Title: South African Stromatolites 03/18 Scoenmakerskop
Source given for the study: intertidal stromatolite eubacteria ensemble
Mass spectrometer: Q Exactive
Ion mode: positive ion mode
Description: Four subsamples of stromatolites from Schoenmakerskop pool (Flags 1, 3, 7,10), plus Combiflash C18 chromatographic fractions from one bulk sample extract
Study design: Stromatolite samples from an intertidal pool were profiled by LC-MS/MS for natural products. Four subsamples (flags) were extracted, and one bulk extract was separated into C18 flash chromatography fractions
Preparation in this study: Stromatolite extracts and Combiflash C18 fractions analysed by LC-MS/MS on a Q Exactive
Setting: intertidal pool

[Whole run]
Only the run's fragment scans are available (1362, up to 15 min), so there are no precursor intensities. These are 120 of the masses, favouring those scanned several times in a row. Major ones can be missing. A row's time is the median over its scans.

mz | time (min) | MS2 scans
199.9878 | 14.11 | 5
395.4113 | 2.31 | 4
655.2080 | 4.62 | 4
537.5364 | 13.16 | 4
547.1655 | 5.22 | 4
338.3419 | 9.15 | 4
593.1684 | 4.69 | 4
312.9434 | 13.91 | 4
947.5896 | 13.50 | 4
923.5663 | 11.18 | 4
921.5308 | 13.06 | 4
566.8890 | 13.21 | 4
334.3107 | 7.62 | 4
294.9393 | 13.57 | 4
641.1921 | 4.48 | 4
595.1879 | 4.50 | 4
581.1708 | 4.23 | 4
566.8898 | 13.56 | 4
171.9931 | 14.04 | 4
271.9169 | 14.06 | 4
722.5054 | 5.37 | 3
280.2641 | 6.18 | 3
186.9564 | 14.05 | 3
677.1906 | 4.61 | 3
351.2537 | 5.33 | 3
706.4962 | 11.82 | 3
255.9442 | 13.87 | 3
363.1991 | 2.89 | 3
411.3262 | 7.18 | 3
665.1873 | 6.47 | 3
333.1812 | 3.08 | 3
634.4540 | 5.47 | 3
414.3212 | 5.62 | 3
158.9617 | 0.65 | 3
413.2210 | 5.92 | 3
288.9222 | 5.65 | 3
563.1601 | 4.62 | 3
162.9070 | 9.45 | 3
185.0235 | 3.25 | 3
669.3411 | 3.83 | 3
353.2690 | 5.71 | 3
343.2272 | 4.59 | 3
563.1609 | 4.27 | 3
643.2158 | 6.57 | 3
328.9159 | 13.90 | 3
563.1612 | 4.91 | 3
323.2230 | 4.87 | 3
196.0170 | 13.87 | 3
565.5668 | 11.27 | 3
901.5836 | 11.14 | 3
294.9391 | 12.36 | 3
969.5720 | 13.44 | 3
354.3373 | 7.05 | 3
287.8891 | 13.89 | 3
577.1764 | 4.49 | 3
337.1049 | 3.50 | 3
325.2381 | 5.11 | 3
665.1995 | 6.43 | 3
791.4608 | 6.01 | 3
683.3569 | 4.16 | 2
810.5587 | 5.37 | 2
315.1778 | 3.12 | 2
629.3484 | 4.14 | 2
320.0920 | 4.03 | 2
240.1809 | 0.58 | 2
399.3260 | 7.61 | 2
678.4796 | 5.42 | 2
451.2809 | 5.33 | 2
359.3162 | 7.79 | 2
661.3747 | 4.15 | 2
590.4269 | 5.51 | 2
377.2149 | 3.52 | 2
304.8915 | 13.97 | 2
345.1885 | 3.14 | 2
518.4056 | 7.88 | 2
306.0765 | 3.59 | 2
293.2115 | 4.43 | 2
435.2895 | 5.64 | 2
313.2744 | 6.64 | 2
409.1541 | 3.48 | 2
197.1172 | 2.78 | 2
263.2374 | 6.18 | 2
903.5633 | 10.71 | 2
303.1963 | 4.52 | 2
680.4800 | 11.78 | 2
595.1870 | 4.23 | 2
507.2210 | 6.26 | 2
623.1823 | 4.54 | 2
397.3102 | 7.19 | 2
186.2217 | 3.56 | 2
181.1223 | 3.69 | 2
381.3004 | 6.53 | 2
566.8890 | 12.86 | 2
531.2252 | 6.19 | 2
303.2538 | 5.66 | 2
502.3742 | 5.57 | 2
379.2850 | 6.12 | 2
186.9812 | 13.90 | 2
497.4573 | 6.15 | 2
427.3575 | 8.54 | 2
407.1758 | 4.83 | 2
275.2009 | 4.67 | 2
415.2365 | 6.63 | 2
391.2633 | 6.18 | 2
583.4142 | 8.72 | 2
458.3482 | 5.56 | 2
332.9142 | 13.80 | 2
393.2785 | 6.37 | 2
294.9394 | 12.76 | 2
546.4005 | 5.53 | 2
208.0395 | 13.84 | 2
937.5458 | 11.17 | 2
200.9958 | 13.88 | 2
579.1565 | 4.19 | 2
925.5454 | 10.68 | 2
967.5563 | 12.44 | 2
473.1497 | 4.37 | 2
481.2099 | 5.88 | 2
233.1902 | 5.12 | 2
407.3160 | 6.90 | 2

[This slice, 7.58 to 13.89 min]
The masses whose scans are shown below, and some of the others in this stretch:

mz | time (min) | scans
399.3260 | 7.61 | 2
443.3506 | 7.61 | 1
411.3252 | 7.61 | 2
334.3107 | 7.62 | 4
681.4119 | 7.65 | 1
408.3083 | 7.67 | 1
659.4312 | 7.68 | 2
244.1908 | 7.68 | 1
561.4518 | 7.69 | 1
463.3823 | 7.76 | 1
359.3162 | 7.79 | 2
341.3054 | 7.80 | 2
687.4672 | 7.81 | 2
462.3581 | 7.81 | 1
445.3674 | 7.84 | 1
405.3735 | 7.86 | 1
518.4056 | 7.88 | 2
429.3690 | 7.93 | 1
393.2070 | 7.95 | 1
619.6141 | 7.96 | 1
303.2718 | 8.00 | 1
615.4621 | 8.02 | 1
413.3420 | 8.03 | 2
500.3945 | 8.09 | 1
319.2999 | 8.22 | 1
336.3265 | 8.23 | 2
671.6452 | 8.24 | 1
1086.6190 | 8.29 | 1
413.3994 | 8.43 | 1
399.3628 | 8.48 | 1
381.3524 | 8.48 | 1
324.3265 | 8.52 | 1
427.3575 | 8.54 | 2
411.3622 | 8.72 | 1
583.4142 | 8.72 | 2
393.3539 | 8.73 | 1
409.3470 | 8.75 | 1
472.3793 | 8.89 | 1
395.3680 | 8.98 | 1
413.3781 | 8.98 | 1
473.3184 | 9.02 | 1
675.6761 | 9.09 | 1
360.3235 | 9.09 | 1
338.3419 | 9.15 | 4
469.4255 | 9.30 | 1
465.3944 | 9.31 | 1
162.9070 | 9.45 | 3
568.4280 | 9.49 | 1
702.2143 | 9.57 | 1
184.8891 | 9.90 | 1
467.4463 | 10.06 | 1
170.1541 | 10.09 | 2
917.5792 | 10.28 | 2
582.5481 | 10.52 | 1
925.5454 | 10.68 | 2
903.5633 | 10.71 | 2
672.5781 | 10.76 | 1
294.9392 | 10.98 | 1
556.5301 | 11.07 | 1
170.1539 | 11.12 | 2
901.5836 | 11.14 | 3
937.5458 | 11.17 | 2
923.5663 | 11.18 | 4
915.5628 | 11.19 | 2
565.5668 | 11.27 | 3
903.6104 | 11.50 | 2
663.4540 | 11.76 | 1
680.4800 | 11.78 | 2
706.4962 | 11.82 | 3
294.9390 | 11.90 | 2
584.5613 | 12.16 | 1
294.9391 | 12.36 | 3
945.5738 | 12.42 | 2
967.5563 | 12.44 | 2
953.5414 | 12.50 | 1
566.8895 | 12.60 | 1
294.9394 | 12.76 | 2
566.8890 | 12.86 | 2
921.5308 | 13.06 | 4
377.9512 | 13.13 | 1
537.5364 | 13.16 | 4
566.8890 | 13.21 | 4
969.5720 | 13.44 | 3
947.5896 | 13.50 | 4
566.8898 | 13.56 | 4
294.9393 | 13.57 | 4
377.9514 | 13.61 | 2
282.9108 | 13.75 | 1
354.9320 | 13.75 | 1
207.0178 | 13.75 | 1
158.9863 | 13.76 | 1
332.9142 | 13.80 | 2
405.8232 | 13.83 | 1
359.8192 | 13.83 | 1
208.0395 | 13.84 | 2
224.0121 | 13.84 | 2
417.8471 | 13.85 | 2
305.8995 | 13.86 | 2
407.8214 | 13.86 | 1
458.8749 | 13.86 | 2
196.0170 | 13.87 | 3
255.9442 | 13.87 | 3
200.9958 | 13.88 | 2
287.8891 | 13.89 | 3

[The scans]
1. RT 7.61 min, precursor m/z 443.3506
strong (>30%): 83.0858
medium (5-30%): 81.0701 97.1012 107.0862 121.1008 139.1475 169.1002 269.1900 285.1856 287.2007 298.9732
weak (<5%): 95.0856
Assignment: Tentative composition C29H47O3+. This scan alone may not settle the call.
Fragment ions: 287.2007 C19H27O2+; 285.1856 C19H25O2+; 269.1900 C19H25O+; 139.1475 C10H19+; 121.1008 C9H13+; 107.0862 C8H11+; 97.1012 C7H13+; 95.0856 C7H11+; 83.0858 C6H11+; 81.0701 C6H9+

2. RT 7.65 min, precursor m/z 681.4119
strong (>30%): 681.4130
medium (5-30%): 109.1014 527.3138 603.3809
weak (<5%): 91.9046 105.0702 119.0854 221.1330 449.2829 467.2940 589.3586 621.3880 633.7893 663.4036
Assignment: Likely formula C42H58O6 ([M+Na]+, ion C42H58NaO6+).
Fragment ions: 681.4130 C42H58NaO6+ (precursor); 663.4036 C42H56NaO5+ (loss of H2O); 603.3809 C40H52NaO3+ (loss of C2H6O3); 527.3138 C33H44NaO4+; 221.1330 C17H17+; 119.0854 C9H11+; 109.1014 C8H13+; 105.0702 C8H9+

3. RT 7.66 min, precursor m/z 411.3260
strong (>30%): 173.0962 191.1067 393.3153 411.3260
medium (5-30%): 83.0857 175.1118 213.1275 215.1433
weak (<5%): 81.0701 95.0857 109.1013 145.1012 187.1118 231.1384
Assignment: Composition C28H43O2+; not identified further.
Fragment ions: 411.3260 C28H43O2+ (precursor); 393.3153 C28H41O+ (loss of H2O); 215.1433 C15H19O+; 213.1275 C15H17O+; 191.1067 C12H15O2+; 187.1118 C13H15O+; 175.1118 C12H15O+; 173.0962 C12H13O+; 83.0857 C6H11+; 81.0701 C6H9+

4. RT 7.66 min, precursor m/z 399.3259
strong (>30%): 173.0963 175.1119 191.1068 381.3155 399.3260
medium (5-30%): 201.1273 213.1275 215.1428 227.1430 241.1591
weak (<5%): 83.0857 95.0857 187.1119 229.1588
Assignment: Likely formula C27H42O2 ([M+H]+, ion C27H43O2+).
Fragment ions: 399.3260 C27H43O2+ (precursor); 381.3155 C27H41O+ (loss of H2O); 241.1591 C17H21O+; 229.1588 C16H21O+; 227.1430 C16H19O+; 215.1428 C15H19O+; 213.1275 C15H17O+; 201.1273 C14H17O+; 191.1068 C12H15O2+; 187.1119 C13H15O+; 175.1119 C12H15O+; 173.0963 C12H13O+; 95.0857 C7H11+
Ranked candidates for C27H42O2 [M+H]+: CC(C)CCCC(C)C1CCC2C3=C(CCC21C)C1(C)CCC(O)CC1=CC3=O (0.44); CC1=C(C=CC2=CCCC3(C)C2CCC3C(C)CCCC(C)C)CC(O)CC1=O (0.06); not listed (0.50)

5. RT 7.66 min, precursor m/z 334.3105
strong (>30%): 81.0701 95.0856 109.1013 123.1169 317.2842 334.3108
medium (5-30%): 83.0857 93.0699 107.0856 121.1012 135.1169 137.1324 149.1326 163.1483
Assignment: Composition C22H40NO+; not identified further.
Fragment ions: 334.3108 C22H40NO+ (precursor); 317.2842 C22H37O+ (loss of NH3); 163.1483 C12H19+; 149.1326 C11H17+; 137.1324 C10H17+; 135.1169 C10H15+; 123.1169 C9H15+; 121.1012 C9H13+; 109.1013 C8H13+; 107.0856 C8H11+; 95.0856 C7H11+; 93.0699 C7H9+; 83.0857 C6H11+; 81.0701 C6H9+

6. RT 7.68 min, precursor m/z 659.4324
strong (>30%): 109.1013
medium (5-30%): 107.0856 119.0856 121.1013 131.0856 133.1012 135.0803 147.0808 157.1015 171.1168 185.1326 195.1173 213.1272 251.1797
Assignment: Comes out with scan 2, and the two masses fit one molecule, C42H58O6, as [M+Na]+ there and [M+H]+ here. Fucoxanthin, C42H58O6, [M+H]+, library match (level 2). SMILES CC(=O)OC1CC(C)(C)C(=C=CC(C)=CC=CC(C)=CC=CC=C(C)C=CC=C(C)C(=O)CC23OC2(C)CC(O)CC3(C)C)C(C)(O)C1.
Fragment ions: 251.1797 C19H23+; 213.1272 C15H17O+; 195.1173 C15H15+; 185.1326 C14H17+; 171.1168 C13H15+; 157.1015 C12H13+; 147.0808 C10H11O+; 135.0803 C9H11O+; 133.1012 C10H13+; 131.0856 C10H11+; 121.1013 C9H13+; 119.0856 C9H11+; 109.1013 C8H13+; 107.0856 C8H11+

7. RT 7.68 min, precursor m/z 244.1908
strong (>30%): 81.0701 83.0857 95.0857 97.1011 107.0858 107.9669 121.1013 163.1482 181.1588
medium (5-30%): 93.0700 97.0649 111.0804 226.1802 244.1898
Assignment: Composition C13H26NO3+; not identified further. Class: Fatty Acyls.
Fragment ions: 244.1898 C13H26NO3+ (precursor); 226.1802 C13H24NO2+ (loss of H2O); 181.1588 C12H21O+ (loss of CH5NO2); 163.1482 C12H19+; 121.1013 C9H13+; 111.0804 C7H11O+; 107.0858 C8H11+; 97.1011 C7H13+; 97.0649 C6H9O+; 95.0857 C7H11+; 93.0700 C7H9+; 83.0857 C6H11+; 81.0701 C6H9+

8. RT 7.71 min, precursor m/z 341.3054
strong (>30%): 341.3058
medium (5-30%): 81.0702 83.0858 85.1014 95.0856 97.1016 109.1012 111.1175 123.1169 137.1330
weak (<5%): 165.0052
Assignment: Composition C21H41O3+; not identified further. Class: Glycerolipids.
Fragment ions: 341.3058 C21H41O3+ (precursor); 137.1330 C10H17+; 123.1169 C9H15+; 111.1175 C8H15+; 109.1012 C8H13+; 97.1016 C7H13+; 95.0856 C7H11+; 85.1014 C6H13+; 83.0858 C6H11+; 81.0702 C6H9+

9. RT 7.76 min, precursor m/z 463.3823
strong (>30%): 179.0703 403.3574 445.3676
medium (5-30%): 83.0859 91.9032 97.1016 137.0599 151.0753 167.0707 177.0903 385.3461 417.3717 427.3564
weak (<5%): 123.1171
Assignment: Fragments with one fitting formula: 167.0707 C9H11O3+, 97.1016 C7H13+, 83.0859 C6H11+.

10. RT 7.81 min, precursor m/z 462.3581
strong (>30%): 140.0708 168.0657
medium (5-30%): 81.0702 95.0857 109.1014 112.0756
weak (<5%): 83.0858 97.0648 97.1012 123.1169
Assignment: Fragments with one fitting formula: 168.0657 C8H10NO3+, 140.0708 C7H10NO2+, 112.0756 C6H10NO+, 109.1014 C8H13+, 95.0857 C7H11+, 81.0702 C6H9+.

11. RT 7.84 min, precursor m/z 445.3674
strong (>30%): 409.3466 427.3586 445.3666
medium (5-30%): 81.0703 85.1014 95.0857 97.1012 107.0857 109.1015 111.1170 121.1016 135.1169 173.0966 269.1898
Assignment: Likely formula C29H48O3 ([M+H]+, ion C29H49O3+).
Fragment ions: 445.3666 C29H49O3+ (precursor); 427.3586 C29H47O2+ (loss of H2O); 409.3466 C29H45O+ (loss of 2 H2O); 173.0966 C12H13O+; 135.1169 C10H15+; 121.1016 C9H13+; 111.1170 C8H15+; 109.1015 C8H13+; 107.0857 C8H11+; 97.1012 C7H13+; 95.0857 C7H11+; 85.1014 C6H13+; 81.0703 C6H9+

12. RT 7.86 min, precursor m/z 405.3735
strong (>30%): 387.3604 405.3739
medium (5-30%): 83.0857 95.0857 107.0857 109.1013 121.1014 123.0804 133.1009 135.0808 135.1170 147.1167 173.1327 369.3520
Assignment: Tentative composition C27H49O2+.
Fragment ions: 405.3739 C27H49O2+ (precursor); 369.3520 C27H45+ (loss of 2 H2O); 173.1327 C13H17+; 147.1167 C11H15+; 135.1170 C10H15+; 135.0808 C9H11O+; 133.1009 C10H13+; 123.0804 C8H11O+; 121.1014 C9H13+; 109.1013 C8H13+; 107.0857 C8H11+; 95.0857 C7H11+; 83.0857 C6H11+

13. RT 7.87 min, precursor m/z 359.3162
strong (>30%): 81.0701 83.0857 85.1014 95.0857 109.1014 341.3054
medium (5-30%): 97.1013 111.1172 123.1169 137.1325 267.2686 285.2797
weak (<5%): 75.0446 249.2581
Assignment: Level 3: C21H42O4 | [M+H]+ | MG 18:0 or isomer. Branching and the place of the chain on the backbone are not determined.
Fragment ions: 341.3054 C21H41O3+ (loss of H2O); 285.2797 C18H37O2+ (loss of C3H6O2); 267.2686 C18H35O+ (loss of C3H8O3); 249.2581 C18H33+; 137.1325 C10H17+; 123.1169 C9H15+; 111.1172 C8H15+; 109.1014 C8H13+; 97.1013 C7H13+; 95.0857 C7H11+; 85.1014 C6H13+; 83.0857 C6H11+; 81.0701 C6H9+; 75.0446 C3H7O2+

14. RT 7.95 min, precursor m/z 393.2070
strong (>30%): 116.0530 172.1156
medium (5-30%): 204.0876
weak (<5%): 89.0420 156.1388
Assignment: Likely formula C18H36N2OS3 ([M+H]+, ion C18H37N2OS3+).
Fragment ions: 204.0876 C9H18NS2+; 172.1156 C9H18NS+; 116.0530 C5H10NS+
Ranked candidates for C18H36N2OS3 [M+H]+: CCCCN(CCCC)C(=O)SSC(=S)N(CCCC)CCCC (in silico) (0.10); CCCCN(CCCC)C(=S)S(=O)C(=S)N(CCCC)CCCC (in silico) (0.05); not listed (0.85)

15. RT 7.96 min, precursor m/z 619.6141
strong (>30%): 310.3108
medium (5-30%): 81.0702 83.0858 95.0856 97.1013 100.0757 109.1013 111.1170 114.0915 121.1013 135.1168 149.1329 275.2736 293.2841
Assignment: Tentative composition C40H79N2O2+. Class: Fatty Acyls.
Fragment ions: 310.3108 C20H40NO+; 293.2841 C20H37O+; 275.2736 C20H35+; 149.1329 C11H17+; 135.1168 C10H15+; 121.1013 C9H13+; 114.0915 C6H12NO+; 111.1170 C8H15+; 109.1013 C8H13+; 100.0757 C5H10NO+; 97.1013 C7H13+; 95.0856 C7H11+; 83.0858 C6H11+; 81.0702 C6H9+

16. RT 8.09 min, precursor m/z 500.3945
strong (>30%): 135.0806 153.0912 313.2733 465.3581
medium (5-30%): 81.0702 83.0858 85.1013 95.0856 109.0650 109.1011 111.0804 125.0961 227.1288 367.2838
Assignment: Tentative composition C28H54NO6+.
Fragment ions: 465.3581 C28H49O5+ (loss of H2O + NH3); 367.2838 C22H39O4+; 313.2733 C19H37O3+; 227.1288 C12H19O4+; 153.0912 C9H13O2+; 135.0806 C9H11O+; 125.0961 C8H13O+; 111.0804 C7H11O+; 109.1011 C8H13+; 109.0650 C7H9O+; 95.0856 C7H11+; 85.1013 C6H13+; 83.0858 C6H11+; 81.0702 C6H9+

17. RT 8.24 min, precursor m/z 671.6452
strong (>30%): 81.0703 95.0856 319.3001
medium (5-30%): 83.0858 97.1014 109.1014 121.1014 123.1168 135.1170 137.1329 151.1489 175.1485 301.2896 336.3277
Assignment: Likely the lipid FA 22:2 amide (C22H41NO, [2M+H]+). Another ion of the same compound would help confirm this.
Fragment ions: 336.3277 C22H42NO+; 319.3001 C22H39O+; 301.2896 C22H37+; 175.1485 C13H19+; 151.1489 C11H19+; 137.1329 C10H17+; 135.1170 C10H15+; 123.1168 C9H15+; 121.1014 C9H13+; 109.1014 C8H13+; 97.1014 C7H13+; 95.0856 C7H11+; 83.0858 C6H11+; 81.0703 C6H9+

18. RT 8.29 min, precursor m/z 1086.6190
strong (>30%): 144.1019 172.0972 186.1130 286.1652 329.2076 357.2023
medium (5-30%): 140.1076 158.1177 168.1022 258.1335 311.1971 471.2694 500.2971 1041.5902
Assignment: [M+NH4]+ of C51H84N6O18; a weak lead is CCC1NC(=O)C(C)OC(=O)C(C(C)C)NC(=O)C(C(C)C)OC(=O)C(C(C)C)NC(=O)C(C)OC(=O)C(C(C)C)NC(=O)C(C(C)C)OC(=O)C(C(C)C)NC(=O)C(C)OC(=O)C(C)NC(=O)C(C(C)C)OC1=O or something close to it. Class: Peptidomimetics.
Fragment ions: 357.2023 C17H29N2O6+; 286.1652 C14H24NO5+; 258.1335 C12H20NO5+; 186.1130 C9H16NO3+; 172.0972 C8H14NO3+; 168.1022 C9H14NO2+; 158.1177 C8H16NO2+; 144.1019 C7H14NO2+; 140.1076 C8H14NO+

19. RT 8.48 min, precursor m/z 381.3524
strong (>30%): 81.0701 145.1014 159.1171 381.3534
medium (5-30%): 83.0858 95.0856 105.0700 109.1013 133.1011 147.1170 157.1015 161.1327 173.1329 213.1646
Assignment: Likely formula C28H48O2 ([M+H-2H2O]+, ion C28H45+).
Fragment ions: 381.3534 C28H45+ (precursor); 213.1646 C16H21+; 173.1329 C13H17+; 161.1327 C12H17+; 159.1171 C12H15+; 157.1015 C12H13+; 147.1170 C11H15+; 145.1014 C11H13+; 133.1011 C10H13+; 109.1013 C8H13+; 105.0700 C8H9+; 95.0856 C7H11+; 83.0858 C6H11+; 81.0701 C6H9+
Ranked candidates for C28H48O2 [M+H-2H2O]+: CC(C)C(C)CCC(C)C1CCC2C3C(O)C=C4CC(O)CCC4(C)C3CCC12C (0.10); not listed (0.90)

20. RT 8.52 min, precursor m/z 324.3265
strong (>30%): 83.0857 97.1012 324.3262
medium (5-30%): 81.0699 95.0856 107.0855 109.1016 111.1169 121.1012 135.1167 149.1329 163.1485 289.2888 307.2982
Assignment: Likely the lipid FA 21:1 amide (C21H41NO, [M+H]+).
Fragment ions: 324.3262 C21H42NO+ (precursor); 289.2888 C21H37+ (loss of H2O + NH3); 163.1485 C12H19+; 149.1329 C11H17+; 135.1167 C10H15+; 121.1012 C9H13+; 111.1169 C8H15+; 109.1016 C8H13+; 107.0855 C8H11+; 97.1012 C7H13+; 95.0856 C7H11+; 83.0857 C6H11+; 81.0699 C6H9+

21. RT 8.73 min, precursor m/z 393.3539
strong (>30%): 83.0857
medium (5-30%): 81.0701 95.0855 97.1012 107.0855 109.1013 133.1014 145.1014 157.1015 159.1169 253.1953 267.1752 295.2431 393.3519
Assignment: Tentative composition C29H45+.
Fragment ions: 393.3519 C29H45+ (precursor); 295.2431 C22H31+ (loss of C7H14); 253.1953 C19H25+; 159.1169 C12H15+; 157.1015 C12H13+; 145.1014 C11H13+; 133.1014 C10H13+; 109.1013 C8H13+; 107.0855 C8H11+; 97.1012 C7H13+; 95.0855 C7H11+; 83.0857 C6H11+; 81.0701 C6H9+
Ranked candidates: 7alpha-Hydroxystigmasterol, CCC(C=CC(C)C1CCC2C3C(O)C=C4CC(O)CCC4(C)C3CCC12C)C(C)C as [M+H-2H2O]+ (0.08); CCC(C=CC(C)C1CCC2C3C=CC4=CC=CCC4(C)C3CCC12C)C(C)C as [M+H]+ (0.05); CCC(C=CC(C)C1CCC2C3CC=C4CC(O)CC(O)C4(C)C3CCC12C)C(C)C as [M+H-2H2O]+ (0.05); not listed (0.82)

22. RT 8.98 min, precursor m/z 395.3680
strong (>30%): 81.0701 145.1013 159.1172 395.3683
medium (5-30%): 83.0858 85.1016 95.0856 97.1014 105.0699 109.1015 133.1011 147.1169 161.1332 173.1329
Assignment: Tentative composition C29H47+.
Fragment ions: 395.3683 C29H47+ (precursor); 173.1329 C13H17+; 161.1332 C12H17+; 159.1172 C12H15+; 147.1169 C11H15+; 145.1013 C11H13+; 133.1011 C10H13+; 109.1015 C8H13+; 105.0699 C8H9+; 97.1014 C7H13+; 95.0856 C7H11+; 85.1016 C6H13+; 83.0858 C6H11+; 81.0701 C6H9+
Ranked candidates: Ikshusterol, CCC(CCC(C)C1CCC2C3C(O)C=C4CC(O)CCC4(C)C3CCC12C)C(C)C as [M+H-2H2O]+ (0.19); Stigmast-4-ene-3,6-diol, CCC(CCC(C)C1CCC2C3CC(O)C4=CC(O)CCC4(C)C3CCC12C)C(C)C as [M+H-2H2O]+ (0.04); CCC(CCC(C)C1CCC2C3C=CC4=CC=CCC4(C)C3CCC12C)C(C)C as [M+H]+ (0.04); not listed (0.73)

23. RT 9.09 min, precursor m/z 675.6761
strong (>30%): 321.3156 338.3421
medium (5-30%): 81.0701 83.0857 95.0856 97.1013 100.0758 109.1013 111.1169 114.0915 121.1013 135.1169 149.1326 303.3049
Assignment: Composition C44H87N2O2+; not identified further. Class: Fatty Acyls.
Fragment ions: 338.3421 C22H44NO+; 321.3156 C22H41O+; 303.3049 C22H39+; 149.1326 C11H17+; 135.1169 C10H15+; 121.1013 C9H13+; 114.0915 C6H12NO+; 111.1169 C8H15+; 109.1013 C8H13+; 100.0758 C5H10NO+; 97.1013 C7H13+; 95.0856 C7H11+; 83.0857 C6H11+; 81.0701 C6H9+

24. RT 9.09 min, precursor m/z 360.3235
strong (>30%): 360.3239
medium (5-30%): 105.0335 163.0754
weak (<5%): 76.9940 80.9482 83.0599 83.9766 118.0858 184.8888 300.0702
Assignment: Composition C22H43NNaO+; not identified further. Another ion of the same compound would help confirm this.

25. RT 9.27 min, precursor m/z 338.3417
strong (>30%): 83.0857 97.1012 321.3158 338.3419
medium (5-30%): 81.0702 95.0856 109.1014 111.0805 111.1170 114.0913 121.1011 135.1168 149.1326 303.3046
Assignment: Likely formula C22H43NO ([M+H]+, ion C22H44NO+).
Fragment ions: 338.3419 C22H44NO+ (precursor); 321.3158 C22H41O+ (loss of NH3); 303.3046 C22H39+ (loss of H2O + NH3); 149.1326 C11H17+; 135.1168 C10H15+; 121.1011 C9H13+; 114.0913 C6H12NO+; 111.1170 C8H15+; 111.0805 C7H11O+; 109.1014 C8H13+; 97.1012 C7H13+; 95.0856 C7H11+; 83.0857 C6H11+; 81.0702 C6H9+

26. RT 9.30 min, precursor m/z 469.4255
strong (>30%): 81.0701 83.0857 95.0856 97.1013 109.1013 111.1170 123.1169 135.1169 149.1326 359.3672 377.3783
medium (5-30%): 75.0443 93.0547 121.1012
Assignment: Lipid MG 26:1 (C29H56O4, [M+H]+); chains and positions are not fixed.
Fragment ions: 377.3783 C26H49O+ (loss of C3H8O3); 359.3672 C26H47+; 149.1326 C11H17+; 135.1169 C10H15+; 123.1169 C9H15+; 121.1012 C9H13+; 111.1170 C8H15+; 109.1013 C8H13+; 97.1013 C7H13+; 95.0856 C7H11+; 93.0547 C3H9O3+; 83.0857 C6H11+; 81.0701 C6H9+; 75.0443 C3H7O2+

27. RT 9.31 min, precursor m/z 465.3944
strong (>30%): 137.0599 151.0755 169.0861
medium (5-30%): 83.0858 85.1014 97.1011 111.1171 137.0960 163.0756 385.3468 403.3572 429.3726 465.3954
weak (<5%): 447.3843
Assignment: Composition C29H53O4+; not identified further.
Fragment ions: 465.3954 C29H53O4+ (precursor); 447.3843 C29H51O3+ (loss of H2O); 429.3726 C29H49O2+ (loss of 2 H2O); 403.3572 C27H47O2+ (loss of C2H6O2); 385.3468 C27H45O+; 169.0861 C9H13O3+; 163.0756 C10H11O2+; 151.0755 C9H11O2+; 137.0960 C9H13O+; 137.0599 C8H9O2+; 111.1171 C8H15+; 97.1011 C7H13+; 85.1014 C6H13+; 83.0858 C6H11+
Ranked candidates for C29H52O4 [M+H]+: CC1=C(C)C(O)(C(C)O)C2(CCC(C)(CCCC(C)CCCC(C)CCCC(C)C)O2)C1=O (in silico) (0.07); CC1=C(C)C2(C(C)O)OC(C)(CCCC(C)CCCC(C)CCCC(C)C)CCC2(O)C1=O (in silico) (0.04); not listed (0.89)

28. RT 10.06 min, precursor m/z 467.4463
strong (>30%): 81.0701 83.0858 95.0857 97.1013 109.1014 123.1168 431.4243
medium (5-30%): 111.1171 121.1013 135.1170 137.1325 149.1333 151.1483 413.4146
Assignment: Likely formula C30H58O3 ([M+H]+, ion C30H59O3+).
Fragment ions: 431.4243 C30H55O+ (loss of 2 H2O); 413.4146 C30H53+ (loss of 3 H2O); 151.1483 C11H19+; 149.1333 C11H17+; 137.1325 C10H17+; 135.1170 C10H15+; 123.1168 C9H15+; 121.1013 C9H13+; 111.1171 C8H15+; 109.1014 C8H13+; 97.1013 C7H13+; 95.0857 C7H11+; 83.0858 C6H11+; 81.0701 C6H9+

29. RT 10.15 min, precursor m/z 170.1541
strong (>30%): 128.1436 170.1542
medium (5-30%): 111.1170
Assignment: Likely formula C10H19NO ([M+H]+, ion C10H20NO+).
Fragment ions: 170.1542 C10H20NO+ (precursor); 128.1436 C8H18N+ (loss of C2H2O); 111.1170 C8H15+ (loss of C2H5NO)

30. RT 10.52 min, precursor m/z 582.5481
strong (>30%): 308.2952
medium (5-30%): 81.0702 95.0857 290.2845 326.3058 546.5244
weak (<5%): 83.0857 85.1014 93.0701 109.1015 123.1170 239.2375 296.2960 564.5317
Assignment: A weak lead: Cer 36:1;O3, C36H71NO4, [M+H]+.
Fragment ions: 546.5244 C36H68NO2+ (loss of 2 H2O); 326.3058 C20H40NO2+; 308.2952 C20H38NO+; 290.2845 C20H36N+; 109.1015 C8H13+; 95.0857 C7H11+; 83.0857 C6H11+; 81.0702 C6H9+

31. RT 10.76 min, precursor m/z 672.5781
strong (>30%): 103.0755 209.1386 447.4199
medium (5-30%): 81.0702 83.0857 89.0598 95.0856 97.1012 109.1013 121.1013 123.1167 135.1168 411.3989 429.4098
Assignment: Tentative composition C39H78NO7+.
Fragment ions: 209.1386 C9H21O5+; 135.1168 C10H15+; 123.1167 C9H15+; 121.1013 C9H13+; 109.1013 C8H13+; 103.0755 C5H11O2+; 97.1012 C7H13+; 95.0856 C7H11+; 83.0857 C6H11+; 81.0702 C6H9+

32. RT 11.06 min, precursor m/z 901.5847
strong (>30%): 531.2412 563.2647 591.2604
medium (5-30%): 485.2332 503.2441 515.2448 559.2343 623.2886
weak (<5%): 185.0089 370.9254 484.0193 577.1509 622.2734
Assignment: Likely formula C56H76N4O6 ([M+H]+, ion C56H77N4O6+).
Fragment ions: 623.2886 C36H39N4O6+; 591.2604 C35H35N4O5+; 563.2647 C34H35N4O4+; 559.2343 C34H31N4O4+; 185.0089 C7H5O6+

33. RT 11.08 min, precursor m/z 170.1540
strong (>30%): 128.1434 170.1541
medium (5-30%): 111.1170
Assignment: Likely formula C10H19NO ([M+H]+, ion C10H20NO+).
Fragment ions: 170.1541 C10H20NO+ (precursor); 128.1434 C8H18N+ (loss of C2H2O); 111.1170 C8H15+ (loss of C2H5NO)

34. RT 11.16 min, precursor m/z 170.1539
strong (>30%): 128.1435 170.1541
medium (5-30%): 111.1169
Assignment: Likely formula C10H19NO ([M+H]+, ion C10H20NO+).
Fragment ions: 170.1541 C10H20NO+ (precursor); 128.1435 C8H18N+ (loss of C2H2O); 111.1169 C8H15+ (loss of C2H5NO)

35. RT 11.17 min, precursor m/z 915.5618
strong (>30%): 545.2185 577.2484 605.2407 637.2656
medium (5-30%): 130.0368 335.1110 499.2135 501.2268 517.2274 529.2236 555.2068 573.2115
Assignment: Tentative composition C54H76N4NaO7+. Another ion of the same compound would help confirm this.
Fragment ions: 605.2407 C35H36NNaO7+•; 577.2484 C36H35NO6+•; 573.2115 C32H30N4NaO5+; 130.0368 C5H5N3Na+

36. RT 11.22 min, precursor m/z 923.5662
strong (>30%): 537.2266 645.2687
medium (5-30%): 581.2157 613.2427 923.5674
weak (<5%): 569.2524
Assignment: Appears at about the same time as scan 32, and together they fit one molecule, C56H76N4O6, as [M+H]+ there and [M+Na]+ here. The ion is then C56H76N4NaO6+.
Fragment ions: 923.5674 C56H76N4NaO6+ (precursor); 645.2687 C36H38N4NaO6+; 613.2427 C35H34N4NaO5+; 581.2157 C34H30N4NaO4+

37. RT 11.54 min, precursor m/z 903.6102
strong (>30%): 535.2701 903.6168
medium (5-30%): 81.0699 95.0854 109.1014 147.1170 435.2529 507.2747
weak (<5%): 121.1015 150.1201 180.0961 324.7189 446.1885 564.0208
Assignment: Fragments with one fitting formula: 147.1170 C11H15+, 109.1014 C8H13+, 95.0854 C7H11+, 81.0699 C6H9+.

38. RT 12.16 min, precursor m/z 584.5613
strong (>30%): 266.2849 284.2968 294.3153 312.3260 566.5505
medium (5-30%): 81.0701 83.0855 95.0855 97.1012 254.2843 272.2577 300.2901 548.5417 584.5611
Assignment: Likely the lipid Cer 36:0;O3 (C36H73NO4, [M+H]+).
Fragment ions: 584.5611 C36H74NO4+ (precursor); 566.5505 C36H72NO3+ (loss of H2O); 548.5417 C36H70NO2+ (loss of 2 H2O); 312.3260 C20H42NO+; 300.2901 C18H38NO2+; 294.3153 C20H40N+; 272.2577 C16H34NO2+; 266.2849 C18H36N+; 254.2843 C17H36N+; 97.1012 C7H13+; 95.0855 C7H11+; 83.0855 C6H11+; 81.0701 C6H9+

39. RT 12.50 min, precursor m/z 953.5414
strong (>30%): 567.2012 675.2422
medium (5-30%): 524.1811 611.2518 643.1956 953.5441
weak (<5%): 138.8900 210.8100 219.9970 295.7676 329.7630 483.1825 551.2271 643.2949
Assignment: Tentative composition C56H74N4NaO8+. Another ion of the same compound would help confirm this.
Fragment ions: 953.5441 C56H74N4NaO8+ (precursor); 675.2422 C36H36N4NaO8+; 643.1956 C35H30N3NaO8+•

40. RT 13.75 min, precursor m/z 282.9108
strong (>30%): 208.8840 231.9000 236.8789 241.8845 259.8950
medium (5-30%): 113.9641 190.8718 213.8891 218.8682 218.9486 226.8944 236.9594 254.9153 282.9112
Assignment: Likely inorganic or metal-containing ion.

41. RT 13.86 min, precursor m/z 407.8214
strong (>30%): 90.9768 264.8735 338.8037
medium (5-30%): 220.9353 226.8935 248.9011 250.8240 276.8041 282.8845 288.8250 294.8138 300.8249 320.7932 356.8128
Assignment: Likely inorganic or metal-containing ion.

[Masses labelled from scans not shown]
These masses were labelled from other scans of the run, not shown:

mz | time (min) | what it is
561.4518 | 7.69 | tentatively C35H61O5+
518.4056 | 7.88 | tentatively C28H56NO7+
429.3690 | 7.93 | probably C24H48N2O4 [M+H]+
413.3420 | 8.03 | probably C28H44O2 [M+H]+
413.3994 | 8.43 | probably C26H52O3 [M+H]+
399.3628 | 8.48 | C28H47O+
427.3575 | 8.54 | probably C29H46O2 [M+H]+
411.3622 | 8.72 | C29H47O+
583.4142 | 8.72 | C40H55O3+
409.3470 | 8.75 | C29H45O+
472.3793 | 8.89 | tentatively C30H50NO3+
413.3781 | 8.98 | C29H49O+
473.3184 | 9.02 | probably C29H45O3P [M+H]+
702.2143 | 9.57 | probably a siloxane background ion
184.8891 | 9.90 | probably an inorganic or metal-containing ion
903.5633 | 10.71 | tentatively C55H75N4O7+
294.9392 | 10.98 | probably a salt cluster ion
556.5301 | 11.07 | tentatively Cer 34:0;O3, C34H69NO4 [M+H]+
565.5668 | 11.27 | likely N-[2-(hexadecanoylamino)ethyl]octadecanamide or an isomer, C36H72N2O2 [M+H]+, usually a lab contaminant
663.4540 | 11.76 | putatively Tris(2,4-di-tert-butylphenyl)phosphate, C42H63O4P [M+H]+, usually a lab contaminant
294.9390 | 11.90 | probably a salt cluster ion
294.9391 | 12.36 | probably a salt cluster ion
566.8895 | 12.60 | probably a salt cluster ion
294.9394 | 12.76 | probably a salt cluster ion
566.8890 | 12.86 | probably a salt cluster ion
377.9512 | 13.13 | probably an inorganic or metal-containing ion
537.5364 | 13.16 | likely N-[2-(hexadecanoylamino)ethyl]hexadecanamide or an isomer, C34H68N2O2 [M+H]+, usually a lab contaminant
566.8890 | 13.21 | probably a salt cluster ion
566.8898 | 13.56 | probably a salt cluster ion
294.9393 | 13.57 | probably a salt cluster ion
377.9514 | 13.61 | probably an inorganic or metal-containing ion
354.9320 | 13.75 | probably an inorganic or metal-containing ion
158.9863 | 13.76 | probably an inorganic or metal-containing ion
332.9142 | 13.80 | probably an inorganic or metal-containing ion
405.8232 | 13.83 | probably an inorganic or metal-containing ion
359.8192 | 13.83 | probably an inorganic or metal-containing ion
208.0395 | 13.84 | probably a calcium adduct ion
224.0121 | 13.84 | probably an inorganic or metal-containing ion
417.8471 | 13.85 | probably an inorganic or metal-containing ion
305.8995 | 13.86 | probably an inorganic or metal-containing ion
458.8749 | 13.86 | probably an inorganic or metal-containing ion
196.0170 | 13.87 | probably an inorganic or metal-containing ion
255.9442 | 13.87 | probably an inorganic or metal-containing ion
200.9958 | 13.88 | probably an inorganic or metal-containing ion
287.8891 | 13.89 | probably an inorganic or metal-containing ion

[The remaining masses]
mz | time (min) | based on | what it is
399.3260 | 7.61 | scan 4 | probably C27H42O2 [M+H]+
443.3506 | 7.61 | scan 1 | tentatively C29H47O3+
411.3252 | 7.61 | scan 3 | C28H43O2+
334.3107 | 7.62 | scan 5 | C22H40NO+
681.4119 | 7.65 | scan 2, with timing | probably [M+Na]+ of the molecule that gives 659.4312 (putatively Fucoxanthin)
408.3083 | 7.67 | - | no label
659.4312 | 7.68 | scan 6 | putatively Fucoxanthin, C42H58O6 [M+H]+
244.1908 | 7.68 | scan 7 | C13H26NO3+
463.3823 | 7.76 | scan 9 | no label
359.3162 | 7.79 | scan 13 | tentatively MG 18:0 or an isomer, C21H42O4 [M+H]+
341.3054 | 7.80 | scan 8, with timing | probably [M+H-H2O]+ of the molecule that gives 359.3162 (tentatively MG 18:0 or an isomer)
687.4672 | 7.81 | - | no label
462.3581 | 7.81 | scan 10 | no label
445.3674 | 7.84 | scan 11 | probably C29H48O3 [M+H]+
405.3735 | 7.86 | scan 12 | tentatively C27H49O2+
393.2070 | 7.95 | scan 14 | probably C18H36N2OS3 [M+H]+
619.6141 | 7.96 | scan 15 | tentatively C40H79N2O2+
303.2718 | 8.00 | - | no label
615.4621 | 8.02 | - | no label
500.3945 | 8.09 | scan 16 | tentatively C28H54NO6+
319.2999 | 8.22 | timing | probably [M+H-NH3]+ of the molecule that gives 671.6452 (likely FA 22:2 amide), usually a lab contaminant
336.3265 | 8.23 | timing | probably [M+H]+ of the molecule that gives 671.6452 (likely FA 22:2 amide), usually a lab contaminant
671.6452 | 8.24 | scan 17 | likely FA 22:2 amide, C22H41NO [2M+H]+, usually a lab contaminant
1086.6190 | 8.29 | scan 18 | tentatively CCC1NC(=O)C(C)OC(=O)C(C(C)C)NC(=O)C(C(C)C)OC(=O)C(C(C)C)NC(=O)C(C)OC(=O)C(C(C)C)NC(=O)C(C(C)C)OC(=O)C(C(C)C)NC(=O)C(C)OC(=O)C(C)NC(=O)C(C(C)C)OC1=O or an isomer, C51H84N6O18 [M+NH4]+
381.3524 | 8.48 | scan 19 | probably C28H48O2 [M+H-2H2O]+
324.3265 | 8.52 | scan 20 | likely FA 21:1 amide, C21H41NO [M+H]+
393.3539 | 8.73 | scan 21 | tentatively C29H45+
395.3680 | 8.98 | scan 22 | tentatively C29H47+
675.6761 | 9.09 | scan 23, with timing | probably [2M+H]+ of the molecule that gives 338.3419 (C22H43NO)
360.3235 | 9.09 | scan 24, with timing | probably [M+Na]+ of the molecule that gives 338.3419 (C22H43NO)
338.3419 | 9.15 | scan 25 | probably C22H43NO [M+H]+
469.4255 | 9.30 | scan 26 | MG 26:1, C29H56O4 [M+H]+
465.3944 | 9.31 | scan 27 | C29H53O4+
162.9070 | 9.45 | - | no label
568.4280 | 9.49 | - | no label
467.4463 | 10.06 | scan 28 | probably C30H58O3 [M+H]+
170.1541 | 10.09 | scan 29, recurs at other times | probably C10H19NO [M+H]+ (perhaps background, or a peak's tail)
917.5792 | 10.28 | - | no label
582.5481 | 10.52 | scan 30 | tentatively Cer 36:1;O3, C36H71NO4 [M+H]+
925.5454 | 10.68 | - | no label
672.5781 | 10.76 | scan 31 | tentatively C39H78NO7+
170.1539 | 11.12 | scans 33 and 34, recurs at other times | probably C10H19NO [M+H]+ (perhaps background, or a peak's tail)
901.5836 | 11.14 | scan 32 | probably C56H76N4O6 [M+H]+
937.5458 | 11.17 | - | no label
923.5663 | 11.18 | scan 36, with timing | probably [M+Na]+ of the molecule that gives 901.5836 (C56H76N4O6)
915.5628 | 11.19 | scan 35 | tentatively C54H76N4NaO7+
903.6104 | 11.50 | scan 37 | no label
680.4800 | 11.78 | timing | probably [M+NH4]+ of the molecule that gives 663.4540 (putatively Tris(2,4-di-tert-butylphenyl)phosphate), usually a lab contaminant
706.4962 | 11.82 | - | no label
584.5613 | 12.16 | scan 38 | likely Cer 36:0;O3, C36H73NO4 [M+H]+
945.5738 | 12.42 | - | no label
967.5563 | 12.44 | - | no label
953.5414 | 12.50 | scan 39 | tentatively C56H74N4NaO8+
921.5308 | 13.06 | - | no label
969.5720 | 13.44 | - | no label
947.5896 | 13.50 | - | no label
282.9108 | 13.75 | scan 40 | probably an inorganic or metal-containing ion
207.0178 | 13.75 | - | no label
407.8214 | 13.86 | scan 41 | probably an inorganic or metal-containing ion

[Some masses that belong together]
- At 7.68 min, 2 masses probably come from one molecule, putatively Fucoxanthin (C42H58O6): 659.4312 [M+H]+ and 681.4119 [M+Na]+.
- At 7.79 min, 2 masses probably come from one molecule, tentatively MG 18:0 or an isomer (C21H42O4): 359.3162 [M+H]+ and 341.3054 [M+H-H2O]+.
- At 8.24 min, 3 masses probably come from one molecule, likely FA 22:2 amide (C22H41NO), usually a lab contaminant: 671.6452 [2M+H]+, 336.3265 [M+H]+ and 319.2999 [M+H-NH3]+.
- At 9.15 min, 3 masses probably come from one molecule, C22H43NO: 338.3419 [M+H]+, 360.3235 [M+Na]+ and 675.6761 [2M+H]+.
- At 11.14 min, 2 masses probably come from one molecule, C56H76N4O6: 901.5836 [M+H]+ and 923.5663 [M+Na]+.
- At 11.76 min, 2 masses probably come from one molecule, putatively Tris(2,4-di-tert-butylphenyl)phosphate (C42H63O4P), usually a lab contaminant: 663.4540 [M+H]+ and 680.4800 [M+NH4]+.